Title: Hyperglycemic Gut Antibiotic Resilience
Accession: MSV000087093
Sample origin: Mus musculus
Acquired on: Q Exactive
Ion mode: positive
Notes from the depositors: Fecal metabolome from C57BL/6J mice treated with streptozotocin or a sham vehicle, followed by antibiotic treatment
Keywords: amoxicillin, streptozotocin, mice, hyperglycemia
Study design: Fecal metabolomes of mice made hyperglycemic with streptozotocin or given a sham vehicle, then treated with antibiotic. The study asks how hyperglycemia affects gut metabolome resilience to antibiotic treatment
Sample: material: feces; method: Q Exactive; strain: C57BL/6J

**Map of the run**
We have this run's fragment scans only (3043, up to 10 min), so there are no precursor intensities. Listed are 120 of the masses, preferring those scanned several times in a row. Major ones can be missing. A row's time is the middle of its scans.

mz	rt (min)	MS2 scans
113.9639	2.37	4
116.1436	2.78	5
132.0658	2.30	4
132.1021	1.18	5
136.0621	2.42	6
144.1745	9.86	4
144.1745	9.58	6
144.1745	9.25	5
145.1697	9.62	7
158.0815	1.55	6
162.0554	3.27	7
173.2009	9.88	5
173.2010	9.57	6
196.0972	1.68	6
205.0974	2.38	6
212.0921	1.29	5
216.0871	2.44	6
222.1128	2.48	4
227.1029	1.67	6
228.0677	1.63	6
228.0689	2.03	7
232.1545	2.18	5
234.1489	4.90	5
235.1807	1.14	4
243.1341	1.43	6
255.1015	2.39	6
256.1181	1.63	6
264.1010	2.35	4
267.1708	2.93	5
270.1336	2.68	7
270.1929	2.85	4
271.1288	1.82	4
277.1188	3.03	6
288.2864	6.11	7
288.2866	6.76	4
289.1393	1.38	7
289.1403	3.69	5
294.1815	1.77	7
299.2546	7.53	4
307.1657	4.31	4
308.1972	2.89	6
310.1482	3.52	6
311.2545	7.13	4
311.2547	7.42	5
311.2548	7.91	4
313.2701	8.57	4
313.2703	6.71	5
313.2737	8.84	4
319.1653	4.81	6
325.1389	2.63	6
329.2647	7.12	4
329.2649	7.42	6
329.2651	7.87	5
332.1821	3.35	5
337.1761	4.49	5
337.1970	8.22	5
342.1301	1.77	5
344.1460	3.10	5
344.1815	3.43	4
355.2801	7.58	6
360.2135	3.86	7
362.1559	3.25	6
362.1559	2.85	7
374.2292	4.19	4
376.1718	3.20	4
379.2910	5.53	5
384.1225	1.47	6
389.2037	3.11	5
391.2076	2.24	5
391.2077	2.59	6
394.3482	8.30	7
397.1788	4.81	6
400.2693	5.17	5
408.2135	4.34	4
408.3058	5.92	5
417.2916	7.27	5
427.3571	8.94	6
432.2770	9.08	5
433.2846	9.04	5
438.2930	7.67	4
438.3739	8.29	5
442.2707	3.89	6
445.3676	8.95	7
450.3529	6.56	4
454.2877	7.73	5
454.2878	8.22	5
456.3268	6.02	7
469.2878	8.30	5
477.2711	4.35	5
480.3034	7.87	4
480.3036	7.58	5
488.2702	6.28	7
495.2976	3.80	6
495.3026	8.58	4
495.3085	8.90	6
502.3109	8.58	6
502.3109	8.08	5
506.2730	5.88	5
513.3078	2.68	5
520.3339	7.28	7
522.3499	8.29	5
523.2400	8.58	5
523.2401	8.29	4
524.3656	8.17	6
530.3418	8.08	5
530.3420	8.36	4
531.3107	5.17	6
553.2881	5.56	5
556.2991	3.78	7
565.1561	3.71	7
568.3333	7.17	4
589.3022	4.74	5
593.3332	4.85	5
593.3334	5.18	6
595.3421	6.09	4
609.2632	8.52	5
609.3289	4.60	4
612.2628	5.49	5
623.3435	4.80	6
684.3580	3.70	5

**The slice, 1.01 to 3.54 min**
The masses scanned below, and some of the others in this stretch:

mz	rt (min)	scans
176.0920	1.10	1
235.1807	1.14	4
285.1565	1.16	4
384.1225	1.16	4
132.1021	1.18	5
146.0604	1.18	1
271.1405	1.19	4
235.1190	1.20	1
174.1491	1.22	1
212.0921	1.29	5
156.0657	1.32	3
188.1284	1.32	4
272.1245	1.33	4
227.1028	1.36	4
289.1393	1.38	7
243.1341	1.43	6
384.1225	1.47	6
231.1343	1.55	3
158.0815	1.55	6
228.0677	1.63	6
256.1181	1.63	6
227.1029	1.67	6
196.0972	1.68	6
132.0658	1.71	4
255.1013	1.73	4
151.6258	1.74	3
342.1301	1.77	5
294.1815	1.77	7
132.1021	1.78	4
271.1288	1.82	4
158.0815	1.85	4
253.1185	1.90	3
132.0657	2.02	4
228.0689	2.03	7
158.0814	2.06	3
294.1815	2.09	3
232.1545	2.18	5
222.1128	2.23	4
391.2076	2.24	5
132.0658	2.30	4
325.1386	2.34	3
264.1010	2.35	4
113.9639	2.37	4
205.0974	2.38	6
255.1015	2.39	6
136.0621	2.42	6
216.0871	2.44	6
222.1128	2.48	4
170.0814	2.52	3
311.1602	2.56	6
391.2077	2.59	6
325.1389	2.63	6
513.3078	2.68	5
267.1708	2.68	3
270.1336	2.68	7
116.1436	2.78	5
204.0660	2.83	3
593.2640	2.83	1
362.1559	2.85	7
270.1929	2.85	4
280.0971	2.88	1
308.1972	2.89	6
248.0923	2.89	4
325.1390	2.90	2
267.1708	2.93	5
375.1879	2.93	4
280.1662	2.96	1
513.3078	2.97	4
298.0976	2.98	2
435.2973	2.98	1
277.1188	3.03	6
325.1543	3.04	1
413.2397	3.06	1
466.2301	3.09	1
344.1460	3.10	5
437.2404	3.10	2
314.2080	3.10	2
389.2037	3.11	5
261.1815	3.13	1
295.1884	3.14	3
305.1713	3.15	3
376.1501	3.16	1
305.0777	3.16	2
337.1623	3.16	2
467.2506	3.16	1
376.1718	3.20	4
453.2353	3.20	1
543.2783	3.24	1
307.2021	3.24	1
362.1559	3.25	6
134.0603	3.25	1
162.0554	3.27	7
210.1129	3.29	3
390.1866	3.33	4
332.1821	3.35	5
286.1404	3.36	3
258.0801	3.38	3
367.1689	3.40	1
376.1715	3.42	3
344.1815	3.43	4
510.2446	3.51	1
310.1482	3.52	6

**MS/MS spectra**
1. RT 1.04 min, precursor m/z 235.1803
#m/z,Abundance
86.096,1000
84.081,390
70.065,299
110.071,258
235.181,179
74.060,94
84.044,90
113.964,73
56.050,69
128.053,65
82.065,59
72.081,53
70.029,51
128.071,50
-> Ion C14H23N2O+, likely [M+H]+ of C14H22N2O; structure open. Estimated probability 0.73.
Assigned peaks: m/z 56.050 C3H6N+ (loss of C11H17NO); m/z 70.029 C3H4NO+ (loss of C11H19N); m/z 70.065 C4H8N+ (loss of C10H15NO); m/z 72.081 C4H10N+ (loss of C10H13NO); m/z 74.060 C3H8NO+ (loss of C11H15N); m/z 82.065 C5H8N+ (loss of C9H15NO); m/z 84.044 C4H6NO+ (loss of C10H17N); m/z 84.081 C5H10N+ (loss of C9H13NO); m/z 86.096 C5H12N+ (loss of C9H11NO); m/z 235.181 C14H23N2O+ (precursor)

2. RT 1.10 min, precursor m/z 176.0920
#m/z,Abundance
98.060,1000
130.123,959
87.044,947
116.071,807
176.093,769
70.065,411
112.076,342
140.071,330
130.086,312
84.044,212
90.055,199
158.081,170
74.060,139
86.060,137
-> Ion C7H14NO4+, likely [M+H]+ of C7H13NO4; structure open. Estimated probability 0.95. Likely class: Carboxylic acids and derivatives.
Structure candidates for C7H13NO4 [M+H]+, most likely first: Spermidic acid, O=C(O)CCCNCCC(=O)O 0.41; 4-(1-carboxyethylamino)butanoic acid, CC(NCCCC(=O)O)C(=O)O 0.03; none of these 0.56
Assigned peaks: m/z 70.065 C4H8N+ (loss of C3H6O4); m/z 74.060 C3H8NO+ (loss of C4H6O3); m/z 84.044 C4H6NO+ (loss of C3H8O3); m/z 86.060 C4H8NO+ (loss of C3H6O3); m/z 87.044 C4H7O2+ (loss of C3H7NO2); m/z 90.055 C3H8NO2+ (loss of C4H6O2); m/z 98.060 C5H8NO+ (loss of C2H6O3); m/z 112.076 C6H10NO+ (loss of CH2O2 + H2O); m/z 116.071 C5H10NO2+ (loss of C2H4O2); m/z 130.086 C6H12NO2+ (loss of CH2O2); m/z 140.071 C7H10NO2+ (loss of 2 H2O); m/z 158.081 C7H12NO3+ (loss of H2O); m/z 176.093 C7H14NO4+ (precursor)

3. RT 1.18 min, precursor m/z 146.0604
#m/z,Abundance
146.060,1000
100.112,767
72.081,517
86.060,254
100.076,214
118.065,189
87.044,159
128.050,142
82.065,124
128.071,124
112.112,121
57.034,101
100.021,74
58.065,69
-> Ion formula probably C9H8NO+.

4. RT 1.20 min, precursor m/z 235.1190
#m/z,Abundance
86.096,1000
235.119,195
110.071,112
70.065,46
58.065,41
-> The ion is C11H15N4O2+. Estimated probability 0.94. Likely class: Carboxylic acids and derivatives.
Assigned peaks: m/z 58.065 C3H8N+ (loss of C8H7N3O2); m/z 70.065 C4H8N+ (loss of C7H7N3O2); m/z 86.096 C5H12N+ (loss of C6H3N3O2); m/z 110.071 C5H8N3+ (loss of C6H7NO2); m/z 235.119 C11H15N4O2+ (precursor)

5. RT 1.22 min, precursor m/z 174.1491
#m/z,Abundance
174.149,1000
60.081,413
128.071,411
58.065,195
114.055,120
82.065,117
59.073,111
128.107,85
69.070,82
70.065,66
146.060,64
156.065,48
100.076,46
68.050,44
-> The ion is C9H20NO2+. Estimated probability 0.98.
Assigned peaks: m/z 58.065 C3H8N+ (loss of C6H12O2); m/z 60.081 C3H10N+ (loss of C6H10O2); m/z 68.050 C4H6N+; m/z 69.070 C5H9+ (loss of C4H11NO2); m/z 70.065 C4H8N+ (loss of C5H12O2); m/z 82.065 C5H8N+; m/z 100.076 C5H10NO+ (loss of C4H10O); m/z 128.107 C7H14NO+ (loss of C2H6O); m/z 174.149 C9H20NO2+ (precursor)

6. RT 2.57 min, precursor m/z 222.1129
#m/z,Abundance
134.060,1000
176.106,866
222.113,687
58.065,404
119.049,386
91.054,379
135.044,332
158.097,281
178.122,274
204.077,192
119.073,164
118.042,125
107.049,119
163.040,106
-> Ion C12H16NO3+, likely [M+H]+ of C12H15NO3; structure open. Estimated probability 0.96.
Assigned peaks: m/z 58.065 C3H8N+ (loss of C9H8O3); m/z 91.054 C7H7+ (loss of C5H9NO3); m/z 107.049 C7H7O+ (loss of C5H9NO2); m/z 118.042 C8H6O+•; m/z 119.049 C8H7O+ (loss of C4H9NO2); m/z 119.073 C8H9N+•; m/z 134.060 C8H8NO+ (loss of C4H8O2); m/z 135.044 C8H7O2+ (loss of C4H9NO); m/z 158.097 C11H12N+ (loss of CH2O2 + H2O); m/z 176.106 C11H14NO+ (loss of CH2O2); m/z 178.122 C11H16NO+ (loss of CO2); m/z 204.077 C12H12O3+•; m/z 222.113 C12H16NO3+ (precursor)

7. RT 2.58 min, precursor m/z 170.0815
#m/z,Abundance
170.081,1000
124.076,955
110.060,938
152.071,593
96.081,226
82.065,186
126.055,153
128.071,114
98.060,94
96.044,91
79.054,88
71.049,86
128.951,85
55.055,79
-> The ion is C8H12NO3+. Possibly formed in the source. Estimated probability 1.00.
Assigned peaks: m/z 55.055 C4H7+ (loss of C4H5NO3); m/z 71.049 C4H7O+ (loss of C4H5NO2); m/z 79.054 C6H7+ (loss of C2H5NO3); m/z 82.065 C5H8N+ (loss of C3H4O3); m/z 96.044 C5H6NO+ (loss of C3H6O2); m/z 96.081 C6H10N+ (loss of C2H2O3); m/z 98.060 C5H8NO+ (loss of C3H4O2); m/z 110.060 C6H8NO+ (loss of C2H4O2); m/z 124.076 C7H10NO+ (loss of CH2O2); m/z 126.055 C6H8NO2+ (loss of C2H4O); m/z 128.071 C6H10NO2+ (loss of C2H2O); m/z 152.071 C8H10NO2+ (loss of H2O); m/z 170.081 C8H12NO3+ (precursor)

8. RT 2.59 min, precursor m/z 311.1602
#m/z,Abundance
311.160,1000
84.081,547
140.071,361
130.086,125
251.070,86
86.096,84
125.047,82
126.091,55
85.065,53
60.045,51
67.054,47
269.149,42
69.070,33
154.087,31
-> Ion C15H23N2O5+, likely [M+H]+ of C15H22N2O5; structure open. Estimated probability 0.91. Likely class: Carboxylic acids and derivatives.
Assigned peaks: m/z 60.045 C2H6NO+; m/z 67.054 C5H7+; m/z 69.070 C5H9+; m/z 84.081 C5H10N+; m/z 85.065 C5H9O+; m/z 86.096 C5H12N+; m/z 125.047 C6H7NO2+•; m/z 126.091 C7H12NO+ (loss of C8H11NO4); m/z 130.086 C6H12NO2+ (loss of C9H11NO3); m/z 140.071 C7H10NO2+ (loss of C8H13NO3); m/z 154.087 C8H12NO2+ (loss of C7H11NO3); m/z 269.149 C13H21N2O4+ (loss of C2H2O); m/z 311.160 C15H23N2O5+ (precursor)

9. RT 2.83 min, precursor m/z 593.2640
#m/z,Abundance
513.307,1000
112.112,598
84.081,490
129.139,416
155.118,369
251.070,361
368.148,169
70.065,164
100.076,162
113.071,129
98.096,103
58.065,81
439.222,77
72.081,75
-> Ion formula probably C28H41N4O8S+. Estimated probability 0.53.
Assigned peaks: m/z 58.065 C3H8N+; m/z 70.065 C4H8N+; m/z 72.081 C4H10N+; m/z 84.081 C5H10N+; m/z 98.096 C6H12N+; m/z 100.076 C5H10NO+; m/z 112.112 C7H14N+; m/z 113.071 C5H9N2O+; m/z 129.139 C7H17N2+; m/z 155.118 C8H15N2O+; m/z 513.307 C28H41N4O5+ (loss of SO3)

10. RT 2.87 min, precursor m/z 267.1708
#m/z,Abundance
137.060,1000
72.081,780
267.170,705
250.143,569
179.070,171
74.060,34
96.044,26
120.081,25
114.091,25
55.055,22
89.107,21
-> [M+H]+ of C14H22N2O3, probably COc1cc(CCC(=O)NCCCCN)ccc1O. Estimated probability 0.77. Likely class: Phenols.
Structure candidates for C14H22N2O3 [M+H]+, most likely first: COc1cc(CCC(=O)NCCCCN)ccc1O 0.77; none of these 0.23
Assigned peaks: m/z 72.081 C4H10N+ (loss of C10H13NO3); m/z 137.060 C8H9O2+ (loss of C6H14N2O); m/z 179.070 C10H11O3+ (loss of C4H12N2); m/z 250.143 C14H20NO3+ (loss of NH3); m/z 267.170 C14H23N2O3+ (precursor)

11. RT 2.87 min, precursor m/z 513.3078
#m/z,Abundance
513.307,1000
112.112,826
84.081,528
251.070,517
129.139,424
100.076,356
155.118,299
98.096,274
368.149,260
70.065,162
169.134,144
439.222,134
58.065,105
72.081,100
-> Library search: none. Candidate ion formulas, none certain: C28H41N4O5+ 0.13. By mass alone: 169.134 C9H17N2O+, 155.118 C8H15N2O+, 129.139 C7H17N2+, 112.112 C7H14N+, 100.076 C5H10NO+, 98.096 C6H12N+, 84.081 C5H10N+, 72.081 C4H10N+, 70.065 C4H8N+, 58.065 C3H8N+.

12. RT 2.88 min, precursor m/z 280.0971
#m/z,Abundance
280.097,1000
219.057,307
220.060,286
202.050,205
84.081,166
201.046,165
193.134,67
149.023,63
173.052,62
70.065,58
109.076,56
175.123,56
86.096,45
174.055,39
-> Reads as calcium adduct ion (CaC11H18N3O3+). Estimated probability 0.67.

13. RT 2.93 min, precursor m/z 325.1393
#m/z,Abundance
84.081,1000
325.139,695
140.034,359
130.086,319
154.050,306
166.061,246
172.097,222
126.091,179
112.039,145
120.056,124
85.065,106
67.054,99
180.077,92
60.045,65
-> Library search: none. No confident formula. By mass alone: 172.097 C8H14NO3+, 154.050 C7H8NO3+, 140.034 C6H6NO3+, 130.086 C6H12NO2+, 126.091 C7H12NO+, 120.056 C6H6N3+, 112.039 C5H6NO2+, 85.065 C5H9O+, 84.081 C5H10N+, 67.054 C5H7+, 60.045 C2H6NO+.

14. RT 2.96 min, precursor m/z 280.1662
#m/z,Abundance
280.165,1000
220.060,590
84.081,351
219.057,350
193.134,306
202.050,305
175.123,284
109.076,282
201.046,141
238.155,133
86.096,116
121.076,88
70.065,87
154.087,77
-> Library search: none. No confident formula. Neutral losses: C2H2O to 238.155. By mass alone: 154.087 C8H12NO2+, 121.076 C7H9N2+, 109.076 C6H9N2+, 86.096 C5H12N+, 84.081 C5H10N+, 70.065 C4H8N+.

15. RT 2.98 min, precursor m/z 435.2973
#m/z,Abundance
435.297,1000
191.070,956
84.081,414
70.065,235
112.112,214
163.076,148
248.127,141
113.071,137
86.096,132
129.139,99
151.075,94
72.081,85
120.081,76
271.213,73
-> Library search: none. Candidate ion formulas, none certain: C23H39N4O4+ 0.49. By mass alone: 129.139 C7H17N2+, 120.081 C8H10N+, 113.071 C5H9N2O+, 112.112 C7H14N+, 86.096 C5H12N+, 84.081 C5H10N+, 72.081 C4H10N+, 70.065 C4H8N+.

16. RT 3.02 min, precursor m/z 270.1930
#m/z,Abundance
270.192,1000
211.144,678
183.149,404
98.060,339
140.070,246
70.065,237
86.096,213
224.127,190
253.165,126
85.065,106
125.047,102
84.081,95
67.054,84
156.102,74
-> Tentatively cyclo(L-Leu-Arg), CC(C)CC1NC(=O)C(CCCNC(=N)N)NC1=O or a related isomer (C12H23N5O2, [M+H]+). Estimated probability 0.52. Likely class: Carboxylic acids and derivatives.
Structure candidates for C12H23N5O2 [M+H]+, most likely first: cyclo(L-Leu-Arg), CC(C)CC1NC(=O)C(CCCNC(=N)N)NC1=O 0.41; CCC(C)C1NC(=O)C(CCCNC(=N)N)NC1=O (in silico) 0.05; none of these 0.54
Assigned peaks: m/z 67.054 C5H7+; m/z 70.065 C4H8N+; m/z 84.081 C5H10N+ (loss of C7H14N4O2); m/z 85.065 C5H9O+ (loss of C7H15N5O); m/z 86.096 C5H12N+ (loss of C7H12N4O2); m/z 98.060 C5H8NO+ (loss of C7H16N4O); m/z 125.047 C6H7NO2+•; m/z 140.070 C7H10NO2+ (loss of C5H14N4); m/z 156.102 C8H14NO2+ (loss of C4H10N4); m/z 183.149 C10H19N2O+ (loss of C2H5N3O); m/z 211.144 C11H19N2O2+ (loss of CH5N3); m/z 224.127 C10H16N4O2+•; m/z 253.165 C12H21N4O2+ (loss of NH3); m/z 270.192 C12H24N5O2+ (precursor)

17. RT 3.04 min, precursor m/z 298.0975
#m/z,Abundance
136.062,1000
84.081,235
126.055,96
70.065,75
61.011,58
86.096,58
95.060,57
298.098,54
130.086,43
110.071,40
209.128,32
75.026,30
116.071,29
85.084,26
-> [M+H]+ of C11H15N5O3S, probably 5'-methylthioadenosine, CSCC1OC(n2cnc3c(N)ncnc32)C(O)C1O. Estimated probability 0.86. Likely class: 5'-deoxyribonucleosides.
Structure candidates for C11H15N5O3S [M+H]+, most likely first: 5'-methylthioadenosine, CSCC1OC(n2cnc3c(N)ncnc32)C(O)C1O 0.86; none of these 0.14
Assigned peaks: m/z 61.011 C2H5S+; m/z 70.065 C4H8N+; m/z 84.081 C5H10N+; m/z 86.096 C5H12N+; m/z 95.060 C5H7N2+; m/z 110.071 C5H8N3+ (loss of C6H8N2O3S); m/z 126.055 C6H8NO2+ (loss of C5H8N4OS); m/z 130.086 C6H12NO2+ (loss of C5H4N4OS); m/z 136.062 C5H6N5+ protonated adenine; m/z 298.098 C11H16N5O3S+ (precursor)

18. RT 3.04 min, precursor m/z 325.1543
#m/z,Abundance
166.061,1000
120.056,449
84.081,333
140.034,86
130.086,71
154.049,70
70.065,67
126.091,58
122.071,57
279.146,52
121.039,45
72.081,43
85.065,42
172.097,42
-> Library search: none. Candidate ion formulas, none certain: C11H25N4O5S+ 0.53. If right, neutral C11H24N4O5S, [M+H]+. Assuming C11H25N4O5S+: fragment formulas: 172.097 C8H14NO3+, 166.061 C7H8N3O2+, 154.049 C7H8NO3+, 140.034 C6H6NO3+, 130.086 C6H12NO2+, 126.091 C7H12NO+, 122.071 C6H8N3+, 121.039 C6H5N2O+, 120.056 C6H6N3+, 85.065 C5H9O+, 84.081 C5H10N+, 72.081 C4H10N+, 70.065 C4H8N+.

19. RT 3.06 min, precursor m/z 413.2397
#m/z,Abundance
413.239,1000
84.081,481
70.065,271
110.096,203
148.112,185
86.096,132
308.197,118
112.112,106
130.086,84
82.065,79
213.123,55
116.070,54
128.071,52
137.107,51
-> Ion formula probably C19H33N4O6+. Estimated probability 0.50.
Assigned peaks: m/z 70.065 C4H8N+; m/z 82.065 C5H8N+; m/z 84.081 C5H10N+; m/z 86.096 C5H12N+; m/z 110.096 C7H12N+; m/z 112.112 C7H14N+; m/z 116.070 C5H10NO2+; m/z 128.071 C6H10NO2+; m/z 130.086 C6H12NO2+; m/z 137.107 C8H13N2+; m/z 148.112 C10H14N+; m/z 213.123 C10H17N2O3+; m/z 308.197 C16H26N3O3+ (loss of C3H7NO3); m/z 413.239 C19H33N4O6+ (precursor)

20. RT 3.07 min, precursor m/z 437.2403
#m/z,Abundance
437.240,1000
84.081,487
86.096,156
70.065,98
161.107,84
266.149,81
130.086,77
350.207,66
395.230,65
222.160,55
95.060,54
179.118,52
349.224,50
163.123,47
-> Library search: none. Candidate ion formulas, none certain: C21H33N4O6+ 0.53. If right, neutral C21H32N4O6, [M+H]+. Assuming C21H33N4O6+: fragment formulas: 395.230 C19H31N4O5+, 350.207 C18H28N3O4+, 349.224 C18H29N4O3+, 266.149 C13H20N3O3+, 222.160 C12H20N3O+, 179.118 C10H15N2O+, 163.123 C10H15N2+, 161.107 C10H13N2+, 130.086 C6H12NO2+, 95.060 C5H7N2+, 86.096 C5H12N+, 84.081 C5H10N+, 70.065 C4H8N+. Neutral losses: C2H2O to 395.230.

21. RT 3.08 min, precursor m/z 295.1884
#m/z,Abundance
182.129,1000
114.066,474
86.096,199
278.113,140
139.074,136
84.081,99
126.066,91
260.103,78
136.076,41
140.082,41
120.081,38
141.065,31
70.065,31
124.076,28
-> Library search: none. Candidate ion formulas, none certain: C13H23N6O2+ 0.09. By mass alone: 126.066 C5H8N3O+, 114.066 C4H8N3O+, 86.096 C5H12N+, 84.081 C5H10N+.

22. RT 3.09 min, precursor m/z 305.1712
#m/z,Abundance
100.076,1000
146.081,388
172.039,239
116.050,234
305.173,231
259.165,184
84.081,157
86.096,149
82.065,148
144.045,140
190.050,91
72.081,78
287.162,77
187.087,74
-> Ion C13H25N2O6+, likely [M+H]+ of C13H24N2O6; structure open. Estimated probability 0.77. Likely class: Carboxylic acids and derivatives.
Assigned peaks: m/z 72.081 C4H10N+; m/z 82.065 C5H8N+; m/z 84.081 C5H10N+; m/z 86.096 C5H12N+; m/z 100.076 C5H10NO+; m/z 116.050 C8H6N+; m/z 144.045 C9H6NO+; m/z 146.081 C6H12NO3+ (loss of C7H13NO3); m/z 187.087 C11H11N2O+; m/z 259.165 C12H23N2O4+ (loss of CH2O2); m/z 305.173 C13H25N2O6+ (precursor)

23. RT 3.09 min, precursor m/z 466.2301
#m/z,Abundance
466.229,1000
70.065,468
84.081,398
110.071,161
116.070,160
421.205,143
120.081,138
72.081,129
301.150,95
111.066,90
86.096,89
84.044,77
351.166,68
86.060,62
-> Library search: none. Candidate ion formulas, none certain: C21H32N5O7+ 0.53. If right, neutral C21H31N5O7, [M+H]+. Assuming C21H32N5O7+: assigned product ions: 351.166 C16H23N4O5+, 301.150 C12H21N4O5+, 120.081 C8H10N+, 116.070 C5H10NO2+, 111.066 C4H7N4+, 110.071 C5H8N3+, 86.096 C5H12N+, 86.060 C4H8NO+, 84.081 C5H10N+, 84.044 C4H6NO+, 72.081 C4H10N+, 70.065 C4H8N+.

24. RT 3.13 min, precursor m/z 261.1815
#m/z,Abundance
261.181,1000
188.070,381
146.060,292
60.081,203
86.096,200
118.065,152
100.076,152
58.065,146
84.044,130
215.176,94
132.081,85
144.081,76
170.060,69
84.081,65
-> Ion formula probably C12H25N2O4+. This spectrum alone may not be enough to confirm it. Estimated probability 0.58.
Assigned peaks: m/z 58.065 C3H8N+; m/z 60.081 C3H10N+; m/z 84.044 C4H6NO+ (loss of C8H19NO3); m/z 84.081 C5H10N+ (loss of C7H15NO4); m/z 86.096 C5H12N+ (loss of C7H13NO4); m/z 100.076 C5H10NO+ (loss of C7H15NO3); m/z 118.065 C8H8N+; m/z 132.081 C9H10N+; m/z 144.081 C10H10N+; m/z 215.176 C11H23N2O2+ (loss of CH2O2); m/z 261.181 C12H25N2O4+ (precursor)

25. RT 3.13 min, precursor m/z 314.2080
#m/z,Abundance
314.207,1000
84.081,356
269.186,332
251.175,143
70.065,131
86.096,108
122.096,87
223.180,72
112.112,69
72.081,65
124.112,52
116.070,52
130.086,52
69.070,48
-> Ion formula probably C15H28N3O4+. This spectrum alone may not be enough to confirm it. Estimated probability 0.79.
Structure candidates for C15H27N3O4 [M+H]+, most likely first: Val-Val-Pro, CC(C)C(N)C(=O)NC(C(=O)N1CCCC1C(=O)O)C(C)C 0.32; none of these 0.68
Assigned peaks: m/z 69.070 C5H9+; m/z 70.065 C4H8N+; m/z 72.081 C4H10N+; m/z 84.081 C5H10N+; m/z 86.096 C5H12N+; m/z 112.112 C7H14N+; m/z 116.070 C5H10NO2+ (loss of C10H18N2O2); m/z 122.096 C8H12N+ (loss of C7H16N2O4); m/z 124.112 C8H14N+ (loss of C7H14N2O4); m/z 130.086 C6H12NO2+ (loss of C9H16N2O2); m/z 223.180 C13H23N2O+ (loss of C2H5NO3); m/z 251.175 C14H23N2O2+ (loss of CH5NO2); m/z 269.186 C14H25N2O3+ (loss of CH3NO); m/z 314.207 C15H28N3O4+ (precursor)

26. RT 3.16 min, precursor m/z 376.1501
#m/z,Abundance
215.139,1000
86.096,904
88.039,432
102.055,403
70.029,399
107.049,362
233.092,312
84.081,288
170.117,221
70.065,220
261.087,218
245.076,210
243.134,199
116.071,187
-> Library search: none. Candidate ion formulas, none certain: C18H22N3O6+ 0.61. If right, neutral C18H21N3O6, [M+H]+. Assuming C18H22N3O6+: fragment formulas: 261.087 C13H13N2O4+, 245.076 C9H13N2O6+, 233.092 C12H13N2O3+, 170.117 C9H16NO2+, 116.071 C5H10NO2+, 107.049 C7H7O+, 102.055 C4H8NO2+, 88.039 C3H6NO2+, 86.096 C5H12N+, 84.081 C5H10N+, 70.065 C4H8N+, 70.029 C3H4NO+.

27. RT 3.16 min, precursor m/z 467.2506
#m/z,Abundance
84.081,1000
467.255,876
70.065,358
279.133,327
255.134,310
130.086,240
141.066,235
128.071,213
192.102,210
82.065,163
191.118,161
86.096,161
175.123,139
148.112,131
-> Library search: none. Candidate ion formulas, none certain: C22H35N4O7+ 0.27. By mass alone: 148.112 C10H14N+, 141.066 C6H9N2O2+, 130.086 C6H12NO2+, 128.071 C6H10NO2+, 86.096 C5H12N+, 84.081 C5H10N+, 82.065 C5H8N+, 70.065 C4H8N+.

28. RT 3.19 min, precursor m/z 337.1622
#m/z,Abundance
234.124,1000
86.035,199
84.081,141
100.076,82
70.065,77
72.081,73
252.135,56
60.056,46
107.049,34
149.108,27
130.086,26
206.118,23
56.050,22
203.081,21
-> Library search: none. No confident formula. By mass alone: 100.076 C5H10NO+, 84.081 C5H10N+, 72.081 C4H10N+, 70.065 C4H8N+.

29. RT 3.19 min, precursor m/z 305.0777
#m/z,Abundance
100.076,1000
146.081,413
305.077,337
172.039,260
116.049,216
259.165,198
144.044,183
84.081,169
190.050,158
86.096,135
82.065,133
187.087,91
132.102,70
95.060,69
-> The ion is C14H13N2O6+.

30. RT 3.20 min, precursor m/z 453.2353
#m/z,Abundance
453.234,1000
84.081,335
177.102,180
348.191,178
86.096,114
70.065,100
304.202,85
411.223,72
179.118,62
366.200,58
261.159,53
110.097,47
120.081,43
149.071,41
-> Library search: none. Candidate ion formulas, none certain: C21H33N4O7+ 0.22. Neutral losses: C2H2O to 411.223. By mass alone: 120.081 C8H10N+, 110.097 C7H12N+, 86.096 C5H12N+, 84.081 C5H10N+, 70.065 C4H8N+.

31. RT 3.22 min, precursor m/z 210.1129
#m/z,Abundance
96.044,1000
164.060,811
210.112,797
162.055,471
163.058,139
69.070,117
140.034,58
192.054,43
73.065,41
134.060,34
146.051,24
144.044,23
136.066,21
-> Ion formula probably C11H16NO3+. Estimated probability 0.76.
Structure candidates for C11H15NO3 [M+H]+, most likely first: 2-(3-hydroxypyridin-1-ium-1-yl)-4-methylpentanoate, CC(C)CC(C(=O)[O-])[n+]1cccc(O)c1 0.14; none of these 0.86
Assigned peaks: m/z 69.070 C5H9+ (loss of C6H7NO3); m/z 73.065 C4H9O+ (loss of C7H7NO2); m/z 96.044 C5H6NO+ (loss of C6H10O2); m/z 140.034 C6H6NO3+ (loss of C5H10); m/z 162.055 C9H8NO2+; m/z 210.112 C11H16NO3+ (precursor)

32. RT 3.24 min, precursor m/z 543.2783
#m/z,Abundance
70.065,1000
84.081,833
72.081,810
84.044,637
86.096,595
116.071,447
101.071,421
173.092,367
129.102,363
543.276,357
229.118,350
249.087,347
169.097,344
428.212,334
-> Ion C23H39N6O9+, likely [M+H]+ of C23H38N6O9; structure open. Estimated probability 0.84.
Structure candidates for C23H38N6O9 [M+H]+, most likely first: CC(NC(=O)C(CCC(=O)O)NC(=O)C(N)C(C)C)C(=O)NC(CCC(N)=O)C(=O)N1CCCC1C(=O)O (in silico) 0.19; none of these 0.81
Assigned peaks: m/z 70.065 C4H8N+; m/z 72.081 C4H10N+; m/z 84.044 C4H6NO+; m/z 84.081 C5H10N+; m/z 86.096 C5H12N+; m/z 101.071 C4H9N2O+; m/z 116.071 C5H10NO2+; m/z 129.102 C6H13N2O+; m/z 169.097 C8H13N2O2+; m/z 173.092 C7H13N2O3+; m/z 229.118 C10H17N2O4+; m/z 249.087 C12H13N2O4+; m/z 428.212 C18H30N5O7+ (loss of C5H9NO2); m/z 543.276 C23H39N6O9+ (precursor)

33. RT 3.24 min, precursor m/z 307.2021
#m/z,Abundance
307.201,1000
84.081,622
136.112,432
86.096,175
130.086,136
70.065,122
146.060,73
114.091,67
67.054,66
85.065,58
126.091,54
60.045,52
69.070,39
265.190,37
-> Ion formula probably C17H27N2O3+. This spectrum alone may not be enough to confirm it. Estimated probability 0.60.
Assigned peaks: m/z 60.045 C2H6NO+; m/z 67.054 C5H7+; m/z 69.070 C5H9+; m/z 70.065 C4H8N+; m/z 84.081 C5H10N+; m/z 85.065 C5H9O+; m/z 86.096 C5H12N+; m/z 114.091 C6H12NO+ (loss of C11H15NO2); m/z 126.091 C7H12NO+ (loss of C10H15NO2); m/z 130.086 C6H12NO2+ (loss of C11H15NO); m/z 136.112 C9H14N+ (loss of C8H13NO3); m/z 146.060 C9H8NO+ (loss of C8H19NO2); m/z 265.190 C15H25N2O2+ (loss of C2H2O); m/z 307.201 C17H27N2O3+ (precursor)

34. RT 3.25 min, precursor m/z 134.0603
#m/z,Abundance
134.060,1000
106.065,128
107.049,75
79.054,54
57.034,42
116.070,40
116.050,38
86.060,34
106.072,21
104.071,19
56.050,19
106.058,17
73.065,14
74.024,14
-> Ion C8H8NO+, likely [M+H]+ of C8H7NO; structure open. Estimated probability 0.88.
Structure candidates for C8H7NO [M+H]+, most likely first: 2-Oxindole, O=C1Cc2ccccc2N1 0.19; 3,3a-dihydroindol-2-one, O=C1CC2C=CC=CC2=N1 0.04; 3-oxa-7-azatricyclo[4.4.0.02,4]deca-1(6),7,9-triene, c1cnc2c(c1)C1OC1C2 0.03; none of these 0.74
Assigned peaks: m/z 57.034 C3H5O+ (loss of C5H3N); m/z 79.054 C6H7+ (loss of C2HNO); m/z 106.065 C7H8N+ (loss of CO); m/z 107.049 C7H7O+ (loss of HCN); m/z 116.050 C8H6N+ (loss of H2O); m/z 134.060 C8H8NO+ (precursor)

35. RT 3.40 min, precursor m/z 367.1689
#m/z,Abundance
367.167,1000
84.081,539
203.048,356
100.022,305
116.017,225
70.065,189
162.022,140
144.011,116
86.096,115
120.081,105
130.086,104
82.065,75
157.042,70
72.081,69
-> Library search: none. Candidate ion formulas, none certain: C18H27N2O4S+ 0.51. If right, neutral C18H26N2O4S, [M+H]+. Assuming C18H27N2O4S+: fragment formulas: 203.048 C7H11N2O3S+, 162.022 C5H8NO3S+, 157.042 C6H9N2OS+, 144.011 C5H6NO2S+, 130.086 C6H12NO2+, 120.081 C8H10N+, 116.017 C4H6NOS+, 100.022 C4H6NS+, 86.096 C5H12N+, 84.081 C5H10N+, 82.065 C5H8N+, 72.081 C4H10N+, 70.065 C4H8N+.

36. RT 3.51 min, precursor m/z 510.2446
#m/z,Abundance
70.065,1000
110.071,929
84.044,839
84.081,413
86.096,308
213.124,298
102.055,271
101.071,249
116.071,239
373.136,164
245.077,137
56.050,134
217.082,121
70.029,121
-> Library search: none. Candidate ion formulas, none certain: C24H36N3O9+ 0.29. By mass alone: 116.071 C5H10NO2+, 102.055 C4H8NO2+, 101.071 C4H9N2O+, 86.096 C5H12N+, 84.081 C5H10N+, 84.044 C4H6NO+, 70.065 C4H8N+, 70.029 C3H4NO+, 56.050 C3H6N+.

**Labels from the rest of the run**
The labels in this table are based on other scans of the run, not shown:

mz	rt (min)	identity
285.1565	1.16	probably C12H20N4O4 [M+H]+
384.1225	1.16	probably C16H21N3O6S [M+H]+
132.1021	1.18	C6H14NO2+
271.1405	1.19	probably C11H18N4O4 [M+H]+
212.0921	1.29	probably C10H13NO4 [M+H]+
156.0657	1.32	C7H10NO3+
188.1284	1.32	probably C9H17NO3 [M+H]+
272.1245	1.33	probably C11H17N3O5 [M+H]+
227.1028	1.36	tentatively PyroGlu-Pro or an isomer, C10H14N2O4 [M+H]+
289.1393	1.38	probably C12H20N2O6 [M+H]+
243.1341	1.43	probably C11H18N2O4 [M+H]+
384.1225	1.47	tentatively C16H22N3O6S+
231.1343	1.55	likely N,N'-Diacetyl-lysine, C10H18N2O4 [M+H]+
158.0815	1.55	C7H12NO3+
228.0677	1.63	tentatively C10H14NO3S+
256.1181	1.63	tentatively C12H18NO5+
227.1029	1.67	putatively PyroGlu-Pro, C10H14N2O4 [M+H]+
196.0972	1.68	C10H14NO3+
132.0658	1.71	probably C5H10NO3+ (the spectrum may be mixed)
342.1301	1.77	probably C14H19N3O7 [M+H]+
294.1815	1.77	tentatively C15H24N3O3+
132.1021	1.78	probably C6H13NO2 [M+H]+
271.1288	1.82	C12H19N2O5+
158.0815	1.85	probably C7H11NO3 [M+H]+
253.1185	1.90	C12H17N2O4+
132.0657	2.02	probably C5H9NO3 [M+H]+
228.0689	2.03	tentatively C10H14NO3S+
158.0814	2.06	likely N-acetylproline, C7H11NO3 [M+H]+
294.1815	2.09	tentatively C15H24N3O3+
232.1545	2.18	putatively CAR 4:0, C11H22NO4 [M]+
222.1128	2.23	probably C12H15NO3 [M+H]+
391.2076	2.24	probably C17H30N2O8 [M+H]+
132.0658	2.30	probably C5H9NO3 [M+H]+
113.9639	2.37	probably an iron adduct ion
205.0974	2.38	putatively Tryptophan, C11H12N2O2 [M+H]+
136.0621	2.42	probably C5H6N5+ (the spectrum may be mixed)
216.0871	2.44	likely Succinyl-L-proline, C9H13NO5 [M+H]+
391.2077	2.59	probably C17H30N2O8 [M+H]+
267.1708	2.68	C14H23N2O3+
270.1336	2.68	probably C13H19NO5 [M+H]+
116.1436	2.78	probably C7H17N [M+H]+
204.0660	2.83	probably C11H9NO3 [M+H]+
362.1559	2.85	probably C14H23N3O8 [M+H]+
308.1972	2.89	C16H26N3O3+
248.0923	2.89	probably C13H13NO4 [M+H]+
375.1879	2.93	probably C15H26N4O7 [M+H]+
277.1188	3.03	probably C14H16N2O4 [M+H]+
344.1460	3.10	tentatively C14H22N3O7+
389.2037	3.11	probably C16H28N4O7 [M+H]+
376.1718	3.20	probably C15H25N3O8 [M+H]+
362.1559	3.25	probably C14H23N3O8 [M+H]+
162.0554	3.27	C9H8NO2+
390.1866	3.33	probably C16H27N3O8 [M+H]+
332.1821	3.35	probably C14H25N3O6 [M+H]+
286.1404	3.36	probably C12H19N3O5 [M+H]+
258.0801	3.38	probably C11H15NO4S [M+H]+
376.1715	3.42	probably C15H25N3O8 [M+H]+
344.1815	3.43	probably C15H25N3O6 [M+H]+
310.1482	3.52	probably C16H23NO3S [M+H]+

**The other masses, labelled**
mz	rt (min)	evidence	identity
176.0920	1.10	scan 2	probably C7H13NO4 [M+H]+
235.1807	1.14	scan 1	probably C14H22N2O [M+H]+
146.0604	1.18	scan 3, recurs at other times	tentatively C9H8NO+ (perhaps background, or a peak's tail)
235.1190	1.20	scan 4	C11H15N4O2+
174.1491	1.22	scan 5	C9H20NO2+
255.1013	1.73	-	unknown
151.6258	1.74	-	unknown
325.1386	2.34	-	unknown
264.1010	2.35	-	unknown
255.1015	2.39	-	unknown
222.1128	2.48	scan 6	probably C12H15NO3 [M+H]+
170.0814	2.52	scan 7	C8H12NO3+
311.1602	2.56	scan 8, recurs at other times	probably C15H22N2O5 [M+H]+ (perhaps background, or a peak's tail)
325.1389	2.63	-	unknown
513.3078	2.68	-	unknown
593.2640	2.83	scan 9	tentatively C28H41N4O8S+
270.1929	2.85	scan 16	tentatively cyclo(L-Leu-Arg) or an isomer, C12H23N5O2 [M+H]+
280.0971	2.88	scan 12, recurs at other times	probably a calcium adduct ion (perhaps background, or a peak's tail)
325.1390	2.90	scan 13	unknown
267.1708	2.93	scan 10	likely COc1cc(CCC(=O)NCCCCN)ccc1O, C14H22N2O3 [M+H]+
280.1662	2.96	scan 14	unknown
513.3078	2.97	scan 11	unknown
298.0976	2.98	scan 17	likely 5'-methylthioadenosine, C11H15N5O3S [M+H]+
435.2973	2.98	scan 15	unknown
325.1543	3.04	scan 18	unknown
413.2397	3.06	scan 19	tentatively C19H33N4O6+
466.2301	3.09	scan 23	unknown
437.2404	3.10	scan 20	unknown
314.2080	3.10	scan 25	tentatively C15H28N3O4+
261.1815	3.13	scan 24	tentatively C12H25N2O4+
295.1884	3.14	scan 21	unknown
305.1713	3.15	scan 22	probably C13H24N2O6 [M+H]+
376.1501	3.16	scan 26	unknown
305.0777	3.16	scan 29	probably C14H13N2O6+
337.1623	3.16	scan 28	unknown
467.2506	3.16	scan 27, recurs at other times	unknown (perhaps background, or a peak's tail)
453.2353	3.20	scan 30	unknown
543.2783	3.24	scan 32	probably C23H38N6O9 [M+H]+
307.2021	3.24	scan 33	tentatively C17H27N2O3+
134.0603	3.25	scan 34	probably C8H7NO [M+H]+
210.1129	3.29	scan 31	tentatively C11H16NO3+
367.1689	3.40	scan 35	unknown
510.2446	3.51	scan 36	unknown